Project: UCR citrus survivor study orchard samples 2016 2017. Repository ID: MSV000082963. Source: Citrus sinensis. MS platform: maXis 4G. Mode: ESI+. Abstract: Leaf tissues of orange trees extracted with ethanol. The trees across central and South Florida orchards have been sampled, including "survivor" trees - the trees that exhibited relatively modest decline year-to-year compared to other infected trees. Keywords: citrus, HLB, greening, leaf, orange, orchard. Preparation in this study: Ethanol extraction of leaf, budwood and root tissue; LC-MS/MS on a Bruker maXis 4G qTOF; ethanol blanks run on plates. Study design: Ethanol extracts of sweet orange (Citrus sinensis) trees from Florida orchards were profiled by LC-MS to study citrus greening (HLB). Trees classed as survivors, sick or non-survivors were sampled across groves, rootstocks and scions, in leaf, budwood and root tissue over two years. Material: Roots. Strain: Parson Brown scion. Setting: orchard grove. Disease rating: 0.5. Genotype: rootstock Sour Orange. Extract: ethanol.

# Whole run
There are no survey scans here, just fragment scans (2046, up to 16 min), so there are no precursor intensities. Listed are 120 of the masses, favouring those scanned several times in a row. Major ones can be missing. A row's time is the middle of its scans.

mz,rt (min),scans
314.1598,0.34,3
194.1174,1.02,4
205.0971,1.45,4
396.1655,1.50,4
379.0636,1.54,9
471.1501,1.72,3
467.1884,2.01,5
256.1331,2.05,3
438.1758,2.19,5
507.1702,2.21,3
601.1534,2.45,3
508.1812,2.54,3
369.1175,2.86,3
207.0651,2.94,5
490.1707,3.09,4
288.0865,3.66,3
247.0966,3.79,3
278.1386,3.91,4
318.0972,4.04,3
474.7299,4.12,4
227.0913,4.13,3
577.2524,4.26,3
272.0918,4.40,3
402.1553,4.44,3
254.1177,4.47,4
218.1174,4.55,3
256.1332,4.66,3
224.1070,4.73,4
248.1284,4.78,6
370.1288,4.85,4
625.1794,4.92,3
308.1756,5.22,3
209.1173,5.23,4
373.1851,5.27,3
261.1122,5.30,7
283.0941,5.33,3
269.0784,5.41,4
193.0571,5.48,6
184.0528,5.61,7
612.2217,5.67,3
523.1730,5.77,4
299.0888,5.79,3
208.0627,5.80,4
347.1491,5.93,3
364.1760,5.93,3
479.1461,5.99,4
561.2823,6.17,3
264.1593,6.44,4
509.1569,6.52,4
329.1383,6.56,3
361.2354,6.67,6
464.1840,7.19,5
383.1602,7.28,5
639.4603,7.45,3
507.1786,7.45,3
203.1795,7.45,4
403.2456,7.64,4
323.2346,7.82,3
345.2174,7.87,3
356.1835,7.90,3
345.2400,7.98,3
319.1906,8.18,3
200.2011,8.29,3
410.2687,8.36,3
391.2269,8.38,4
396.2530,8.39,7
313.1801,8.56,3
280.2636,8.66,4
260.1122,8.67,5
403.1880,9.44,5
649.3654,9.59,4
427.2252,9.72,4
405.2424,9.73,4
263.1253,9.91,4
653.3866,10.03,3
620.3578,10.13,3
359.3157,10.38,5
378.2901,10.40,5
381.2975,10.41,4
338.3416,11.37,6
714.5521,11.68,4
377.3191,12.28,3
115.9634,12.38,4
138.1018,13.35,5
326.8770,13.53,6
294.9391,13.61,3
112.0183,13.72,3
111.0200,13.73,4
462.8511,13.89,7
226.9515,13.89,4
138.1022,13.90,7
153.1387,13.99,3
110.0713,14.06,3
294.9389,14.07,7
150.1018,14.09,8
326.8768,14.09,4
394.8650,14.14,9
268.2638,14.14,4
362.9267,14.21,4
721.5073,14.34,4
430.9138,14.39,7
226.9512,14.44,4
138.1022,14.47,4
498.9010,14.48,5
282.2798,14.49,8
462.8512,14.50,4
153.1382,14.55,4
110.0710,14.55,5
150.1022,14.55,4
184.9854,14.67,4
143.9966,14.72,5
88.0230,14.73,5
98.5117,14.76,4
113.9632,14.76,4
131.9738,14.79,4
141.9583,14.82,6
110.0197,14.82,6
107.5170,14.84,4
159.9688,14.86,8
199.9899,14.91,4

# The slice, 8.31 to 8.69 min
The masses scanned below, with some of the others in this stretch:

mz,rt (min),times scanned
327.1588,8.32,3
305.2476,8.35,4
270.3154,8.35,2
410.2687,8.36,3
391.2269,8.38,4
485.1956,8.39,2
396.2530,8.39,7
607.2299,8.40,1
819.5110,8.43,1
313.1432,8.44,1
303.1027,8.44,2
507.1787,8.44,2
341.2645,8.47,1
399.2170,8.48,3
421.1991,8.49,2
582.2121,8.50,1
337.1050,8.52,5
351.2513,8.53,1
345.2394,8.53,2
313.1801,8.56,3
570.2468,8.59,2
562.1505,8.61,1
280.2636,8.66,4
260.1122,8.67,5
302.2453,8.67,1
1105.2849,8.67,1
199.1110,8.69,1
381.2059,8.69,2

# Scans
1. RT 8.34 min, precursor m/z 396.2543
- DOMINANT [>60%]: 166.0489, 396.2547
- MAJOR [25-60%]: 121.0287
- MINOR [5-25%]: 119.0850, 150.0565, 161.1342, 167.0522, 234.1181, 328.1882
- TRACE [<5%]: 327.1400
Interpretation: Likely formula C25H33NO3 ([M+H]+, ion C25H34NO3+). This scan alone may not settle the call. Confidence 0.72.
Peak formulas, by exact mass: 119.0850 C9H11+; 121.0287 C7H5O2+; 166.0489 C8H8NO3+; 328.1882 C20H26NO3+ (loss of C5H8); 396.2547 C25H34NO3+ (precursor)

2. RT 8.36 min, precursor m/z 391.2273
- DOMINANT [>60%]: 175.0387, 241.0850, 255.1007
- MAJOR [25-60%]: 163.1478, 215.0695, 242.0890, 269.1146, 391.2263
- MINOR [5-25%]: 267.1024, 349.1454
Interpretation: Ion formula probably C26H31O3+. This scan alone may not settle the call. Confidence 0.73.
Peak formulas, by exact mass: 163.1478 C12H19+; 175.0387 C10H7O3+; 215.0695 C13H11O3+; 241.0850 C15H13O3+; 255.1007 C16H15O3+; 267.1024 C17H15O3+; 269.1146 C17H17O3+; 391.2263 C26H31O3+ (precursor)

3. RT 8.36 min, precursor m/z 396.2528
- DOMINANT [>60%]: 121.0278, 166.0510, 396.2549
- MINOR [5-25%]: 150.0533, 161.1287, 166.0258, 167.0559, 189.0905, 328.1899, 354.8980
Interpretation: Ion formula probably C25H34NO3+. This scan alone may not settle the call. Confidence 0.88.
Peak formulas, by exact mass: 121.0278 C7H5O2+; 150.0533 C8H8NO2+; 166.0510 C8H8NO3+; 189.0905 C12H13O2+; 328.1899 C20H26NO3+ (loss of C5H8); 396.2549 C25H34NO3+ (precursor)

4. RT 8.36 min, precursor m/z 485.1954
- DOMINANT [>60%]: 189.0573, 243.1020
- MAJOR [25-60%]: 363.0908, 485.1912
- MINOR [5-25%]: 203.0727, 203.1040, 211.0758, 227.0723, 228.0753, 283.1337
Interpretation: Composition C30H29O6+; not identified further. This scan alone may not settle the call.

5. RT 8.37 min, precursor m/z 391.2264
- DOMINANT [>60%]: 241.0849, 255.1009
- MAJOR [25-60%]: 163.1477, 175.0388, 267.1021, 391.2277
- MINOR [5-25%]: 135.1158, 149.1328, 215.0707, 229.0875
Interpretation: Ion formula probably C26H31O3+. This scan alone may not settle the call. Confidence 0.74.
Peak formulas, by exact mass: 135.1158 C10H15+; 149.1328 C11H17+; 163.1477 C12H19+; 175.0388 C10H7O3+; 215.0707 C13H11O3+; 229.0875 C14H13O3+; 241.0849 C15H13O3+; 255.1009 C16H15O3+; 267.1021 C17H15O3+; 391.2277 C26H31O3+ (precursor)

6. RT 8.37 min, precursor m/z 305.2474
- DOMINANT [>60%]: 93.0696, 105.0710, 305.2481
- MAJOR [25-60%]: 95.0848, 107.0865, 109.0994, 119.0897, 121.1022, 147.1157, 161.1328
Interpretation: Composition C20H33O2+; not identified further.

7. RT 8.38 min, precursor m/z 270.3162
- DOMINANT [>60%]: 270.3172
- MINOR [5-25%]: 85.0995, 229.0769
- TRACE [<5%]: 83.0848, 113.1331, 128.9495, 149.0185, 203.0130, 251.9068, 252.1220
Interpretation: Ion formula probably C18H40N+.

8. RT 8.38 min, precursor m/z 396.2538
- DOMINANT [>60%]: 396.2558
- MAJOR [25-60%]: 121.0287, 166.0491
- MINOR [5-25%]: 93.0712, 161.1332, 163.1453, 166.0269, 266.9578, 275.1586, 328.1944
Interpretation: Ion formula probably C25H34NO3+. This scan alone may not settle the call.

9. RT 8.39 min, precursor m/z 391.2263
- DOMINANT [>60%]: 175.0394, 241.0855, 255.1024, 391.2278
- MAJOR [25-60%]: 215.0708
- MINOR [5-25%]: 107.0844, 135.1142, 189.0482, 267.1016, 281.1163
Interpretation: Ion formula probably C26H31O3+. This scan alone may not settle the call. Confidence 0.75.
Peak formulas, by exact mass: 107.0844 C8H11+; 175.0394 C10H7O3+; 215.0708 C13H11O3+; 241.0855 C15H13O3+; 255.1024 C16H15O3+; 267.1016 C17H15O3+; 281.1163 C18H17O3+; 391.2278 C26H31O3+ (precursor)

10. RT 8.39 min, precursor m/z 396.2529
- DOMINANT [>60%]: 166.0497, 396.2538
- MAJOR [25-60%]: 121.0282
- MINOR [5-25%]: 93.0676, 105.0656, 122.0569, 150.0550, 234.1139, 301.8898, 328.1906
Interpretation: Ion formula probably C25H34NO3+. This scan alone may not settle the call. Confidence 0.88.
Peak formulas, by exact mass: 121.0282 C7H5O2+; 150.0550 C8H8NO2+; 166.0497 C8H8NO3+; 234.1139 C13H16NO3+; 328.1906 C20H26NO3+ (loss of C5H8); 396.2538 C25H34NO3+ (precursor)

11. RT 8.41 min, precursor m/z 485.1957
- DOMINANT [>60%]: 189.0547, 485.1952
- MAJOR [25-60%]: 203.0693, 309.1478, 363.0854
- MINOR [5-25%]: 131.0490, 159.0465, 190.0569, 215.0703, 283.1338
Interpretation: Likely formula C30H28O6 ([M+H]+, ion C30H29O6+). Confidence 0.88. Likely class: Coumarins and derivatives.
Peak formulas, by exact mass: 131.0490 C9H7O+; 189.0547 C11H9O3+; 203.0693 C12H11O3+; 215.0703 C13H11O3+; 283.1338 C18H19O3+; 309.1478 C20H21O3+; 363.0854 C21H15O6+

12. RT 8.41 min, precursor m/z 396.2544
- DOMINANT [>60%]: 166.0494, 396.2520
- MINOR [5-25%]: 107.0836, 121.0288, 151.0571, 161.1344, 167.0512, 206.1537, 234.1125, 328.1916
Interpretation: Ion formula probably C25H34NO3+. Confidence 0.89.
Peak formulas, by exact mass: 121.0288 C7H5O2+; 166.0494 C8H8NO3+; 206.1537 C13H20NO+; 234.1125 C13H16NO3+; 328.1916 C20H26NO3+ (loss of C5H8); 396.2520 C25H34NO3+ (precursor)

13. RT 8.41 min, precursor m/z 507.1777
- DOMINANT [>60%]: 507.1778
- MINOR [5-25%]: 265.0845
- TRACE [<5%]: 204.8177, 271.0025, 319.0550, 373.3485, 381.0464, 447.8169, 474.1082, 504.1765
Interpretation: Elutes with scan 11, and together they fit one molecule, C30H28O6, as [M+H]+ there and [M+Na]+ here. So this ion is probably C30H28NaO6+.

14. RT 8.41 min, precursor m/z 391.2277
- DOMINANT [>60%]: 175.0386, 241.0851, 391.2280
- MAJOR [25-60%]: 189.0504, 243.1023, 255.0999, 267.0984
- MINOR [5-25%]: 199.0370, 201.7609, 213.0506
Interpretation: Ion formula probably C26H31O3+. This scan alone may not settle the call.

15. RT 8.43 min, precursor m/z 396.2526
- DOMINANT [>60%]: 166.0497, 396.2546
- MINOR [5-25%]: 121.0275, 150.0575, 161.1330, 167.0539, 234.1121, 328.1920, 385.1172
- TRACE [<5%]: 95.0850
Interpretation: Ion formula probably C25H34NO3+. This scan alone may not settle the call. Confidence 0.88.
Peak formulas, by exact mass: 95.0850 C7H11+; 121.0275 C7H5O2+; 161.1330 C12H17+; 166.0497 C8H8NO3+; 234.1121 C13H16NO3+; 328.1920 C20H26NO3+ (loss of C5H8); 396.2546 C25H34NO3+ (precursor)

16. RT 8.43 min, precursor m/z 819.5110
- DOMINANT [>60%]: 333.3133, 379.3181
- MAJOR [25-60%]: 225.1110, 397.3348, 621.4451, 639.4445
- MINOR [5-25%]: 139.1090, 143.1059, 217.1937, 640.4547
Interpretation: Losses from the precursor: C6H12O6 to 639.4445.

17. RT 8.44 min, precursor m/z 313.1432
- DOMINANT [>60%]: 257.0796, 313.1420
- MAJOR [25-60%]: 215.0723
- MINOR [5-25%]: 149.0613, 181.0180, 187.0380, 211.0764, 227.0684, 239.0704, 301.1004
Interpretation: Likely formula C19H20O4 ([M+H]+, ion C19H21O4+). Confidence 0.81.
Peak formulas, by exact mass: 187.0380 C11H7O3+; 211.0764 C14H11O2+; 227.0684 C14H11O3+ (loss of C5H10O); 239.0704 C15H11O3+ (loss of C4H10O); 257.0796 C15H13O4+ (loss of C4H8); 313.1420 C19H21O4+ (precursor)

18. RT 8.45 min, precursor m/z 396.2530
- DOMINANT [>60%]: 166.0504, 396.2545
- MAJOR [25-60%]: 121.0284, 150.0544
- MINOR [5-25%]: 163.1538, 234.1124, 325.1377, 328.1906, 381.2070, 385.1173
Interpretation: Ion formula probably C25H34NO3+. Confidence 0.60.
Peak formulas, by exact mass: 121.0284 C7H5O2+; 150.0544 C8H8NO2+; 166.0504 C8H8NO3+; 234.1124 C13H16NO3+; 328.1906 C20H26NO3+ (loss of C5H8); 396.2545 C25H34NO3+ (precursor)
Ranked candidates for C25H33NO3 [M+H]+: 0.14 N-(3-acetylphenyl)-4-decoxybenzamide, CCCCCCCCCCOc1ccc(C(=O)Nc2cccc(C(C)=O)c2)cc1; 0.03 COc1cc(C(C)=O)c(N=CC(Cc2ccccc2C)C(C)C)cc1OC(C)C; 0.83 something else

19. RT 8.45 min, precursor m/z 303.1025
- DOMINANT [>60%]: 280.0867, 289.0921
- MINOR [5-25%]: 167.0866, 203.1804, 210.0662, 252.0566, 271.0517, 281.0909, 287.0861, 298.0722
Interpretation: No annotation.

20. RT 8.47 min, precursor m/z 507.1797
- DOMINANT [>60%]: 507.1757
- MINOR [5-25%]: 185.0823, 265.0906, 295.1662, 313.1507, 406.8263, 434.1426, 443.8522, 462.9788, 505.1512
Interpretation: Elutes with scan 11, and together they fit one molecule, C30H28O6, as [M+H]+ there and [M+Na]+ here. The ion is then C30H28NaO6+.

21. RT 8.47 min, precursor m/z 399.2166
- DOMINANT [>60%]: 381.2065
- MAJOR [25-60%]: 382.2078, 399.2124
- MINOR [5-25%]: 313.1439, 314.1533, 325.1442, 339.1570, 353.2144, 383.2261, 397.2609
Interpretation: Composition C24H31O5+; not identified further. Confidence 0.93.
Peak formulas, by exact mass: 313.1439 C19H21O4+ (loss of C5H10O); 325.1442 C20H21O4+ (loss of C4H10O); 339.1570 C21H23O4+ (loss of C3H8O); 381.2065 C24H29O4+ (loss of H2O); 399.2124 C24H31O5+ (precursor)

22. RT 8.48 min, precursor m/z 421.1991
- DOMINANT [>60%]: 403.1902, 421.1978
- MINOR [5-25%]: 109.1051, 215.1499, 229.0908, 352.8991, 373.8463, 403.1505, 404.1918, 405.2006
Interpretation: Composition C24H30NaO5+; not identified further. This ion alone may not settle the call. Confidence 0.94.
Peak formulas, by exact mass: 403.1902 C24H28NaO4+ (loss of H2O); 421.1978 C24H30NaO5+ (precursor)

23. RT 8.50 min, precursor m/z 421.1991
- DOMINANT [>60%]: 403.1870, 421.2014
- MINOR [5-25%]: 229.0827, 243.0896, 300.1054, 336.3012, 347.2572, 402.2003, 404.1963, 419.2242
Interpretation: Ion formula probably C24H30NaO5+. Confidence 0.87.
Peak formulas, by exact mass: 229.0827 C12H14NaO3+; 403.1870 C24H28NaO4+ (loss of H2O); 421.2014 C24H30NaO5+ (precursor)

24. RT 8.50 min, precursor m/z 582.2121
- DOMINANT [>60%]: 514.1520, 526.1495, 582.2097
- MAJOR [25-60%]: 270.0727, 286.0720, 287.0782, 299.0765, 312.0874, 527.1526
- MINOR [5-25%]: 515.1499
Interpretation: Ion formula probably C34H32NO8+. Confidence 0.60.
Peak formulas, by exact mass: 286.0720 C15H12NO5+; 299.0765 C13H15O8+; 312.0874 C17H14NO5+; 514.1520 C29H24NO8+ (loss of C5H8); 515.1499 C33H23O6+; 526.1495 C30H24NO8+ (loss of C4H8); 582.2097 C34H32NO8+ (precursor)

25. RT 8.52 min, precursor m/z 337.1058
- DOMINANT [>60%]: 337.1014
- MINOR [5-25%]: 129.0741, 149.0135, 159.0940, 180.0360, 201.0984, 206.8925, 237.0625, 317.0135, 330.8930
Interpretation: Ion formula probably C18H18NaO5+. This scan alone may not settle the call. Some main peaks are unassigned, so the spectrum may be mixed.

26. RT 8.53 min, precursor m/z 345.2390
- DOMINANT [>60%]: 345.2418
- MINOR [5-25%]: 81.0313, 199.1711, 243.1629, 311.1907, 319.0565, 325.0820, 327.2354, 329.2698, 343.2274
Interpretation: Ion formula probably C22H33O3+. This scan alone may not settle the call.

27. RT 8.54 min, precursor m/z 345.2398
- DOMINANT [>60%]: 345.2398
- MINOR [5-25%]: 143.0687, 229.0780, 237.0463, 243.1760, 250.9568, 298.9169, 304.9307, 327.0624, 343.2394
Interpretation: Ion formula probably C20H34NaO3+. This scan alone may not settle the call.

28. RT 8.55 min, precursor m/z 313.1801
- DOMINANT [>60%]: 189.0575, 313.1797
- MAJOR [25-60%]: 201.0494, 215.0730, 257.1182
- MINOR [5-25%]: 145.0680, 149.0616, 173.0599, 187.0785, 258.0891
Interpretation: Ion formula probably C20H25O3+. Some main peaks are unassigned, so the spectrum may be mixed.

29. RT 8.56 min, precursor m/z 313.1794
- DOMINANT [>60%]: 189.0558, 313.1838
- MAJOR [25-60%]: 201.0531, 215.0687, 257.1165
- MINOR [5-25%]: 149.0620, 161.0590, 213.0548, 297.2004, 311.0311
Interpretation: Formula candidates: C20H25O3+ 0.68. Assuming C20H25O3+: fragment formulas: 257.1165 C16H17O3+, 215.0687 C13H11O3+, 213.0548 C13H9O3+, 201.0531 C12H9O3+, 189.0558 C11H9O3+, 161.0590 C10H9O2+. Losses from the precursor: C4H8 to 257.1165.

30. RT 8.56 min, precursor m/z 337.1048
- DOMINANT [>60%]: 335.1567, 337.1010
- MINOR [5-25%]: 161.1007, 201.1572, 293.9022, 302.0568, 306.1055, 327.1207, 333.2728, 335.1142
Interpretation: Ion formula probably C18H18NaO5+. This scan alone may not settle the call. Some main peaks are unassigned, so the spectrum may be mixed.

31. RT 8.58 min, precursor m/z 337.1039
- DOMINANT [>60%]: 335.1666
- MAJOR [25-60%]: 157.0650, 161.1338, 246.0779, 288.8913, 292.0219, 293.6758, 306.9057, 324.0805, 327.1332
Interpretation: No confident match or formula.

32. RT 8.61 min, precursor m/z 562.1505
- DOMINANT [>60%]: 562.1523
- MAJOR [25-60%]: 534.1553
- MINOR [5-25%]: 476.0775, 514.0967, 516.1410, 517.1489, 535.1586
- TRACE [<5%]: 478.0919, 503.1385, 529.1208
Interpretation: Likely formula C33H23NO8 ([M+H]+, ion C33H24NO8+). This scan alone may not settle the call. Confidence 0.75.
Peak formulas, by exact mass: 478.0919 C28H16NO7+ (loss of C5H8O); 516.1410 C32H22NO6+ (loss of CH2O2); 534.1553 C32H24NO7+ (loss of CO); 562.1523 C33H24NO8+ (precursor)

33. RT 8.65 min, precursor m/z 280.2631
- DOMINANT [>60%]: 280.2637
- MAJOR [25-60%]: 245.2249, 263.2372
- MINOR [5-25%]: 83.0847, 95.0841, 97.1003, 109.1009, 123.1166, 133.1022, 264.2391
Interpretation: Tentatively the lipid FA 18:2 amide (C18H33NO, [M+H]+). Confidence 0.64.
Peak formulas, by exact mass: 83.0847 C6H11+; 95.0841 C7H11+; 97.1003 C7H13+; 109.1009 C8H13+; 123.1166 C9H15+; 133.1022 C10H13+; 245.2249 C18H29+ (loss of H2O + NH3); 263.2372 C18H31O+ (loss of NH3); 280.2637 C18H34NO+ (precursor)

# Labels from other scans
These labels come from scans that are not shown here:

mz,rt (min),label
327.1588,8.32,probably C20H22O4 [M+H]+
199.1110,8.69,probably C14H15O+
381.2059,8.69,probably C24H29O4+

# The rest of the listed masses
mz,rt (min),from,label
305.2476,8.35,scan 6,probably C20H33O2+
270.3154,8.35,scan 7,tentatively C18H40N+
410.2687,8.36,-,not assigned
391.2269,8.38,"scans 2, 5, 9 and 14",tentatively C26H31O3+
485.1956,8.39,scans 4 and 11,probably C30H28O6 [M+H]+
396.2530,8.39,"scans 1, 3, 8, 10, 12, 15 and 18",probably C25H33NO3 [M+H]+
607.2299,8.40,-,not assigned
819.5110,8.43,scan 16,not assigned
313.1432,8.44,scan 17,probably C19H20O4 [M+H]+
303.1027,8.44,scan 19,not assigned
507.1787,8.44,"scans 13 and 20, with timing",probably [M+Na]+ of the molecule that gives 485.1956 (C30H28O6)
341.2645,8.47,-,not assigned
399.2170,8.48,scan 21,C24H31O5+
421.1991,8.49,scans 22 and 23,probably C24H30NaO5+
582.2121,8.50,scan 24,tentatively C34H32NO8+
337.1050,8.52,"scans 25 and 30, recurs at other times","tentatively C18H18NaO5+ (the spectrum may be mixed) (perhaps background, or a peak's tail)"
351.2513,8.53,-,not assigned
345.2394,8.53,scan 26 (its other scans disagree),tentatively C22H33O3+
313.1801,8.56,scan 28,tentatively C20H25O3+ (the spectrum may be mixed)
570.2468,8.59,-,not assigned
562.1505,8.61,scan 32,probably C33H23NO8 [M+H]+
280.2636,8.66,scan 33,"tentatively FA 18:2 amide, C18H33NO [M+H]+"
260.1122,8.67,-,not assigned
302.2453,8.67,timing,probably [M+Na]+ of the molecule that gives 280.2636 (tentatively FA 18:2 amide)
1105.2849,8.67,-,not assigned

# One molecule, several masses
- At 8.39 min, 2 masses probably come from one molecule, C30H28O6: 485.1956 [M+H]+ and 507.1787 [M+Na]+.
- At 8.66 min, 2 masses probably come from one molecule, tentatively FA 18:2 amide (C18H33NO): 280.2636 [M+H]+ and 302.2453 [M+Na]+.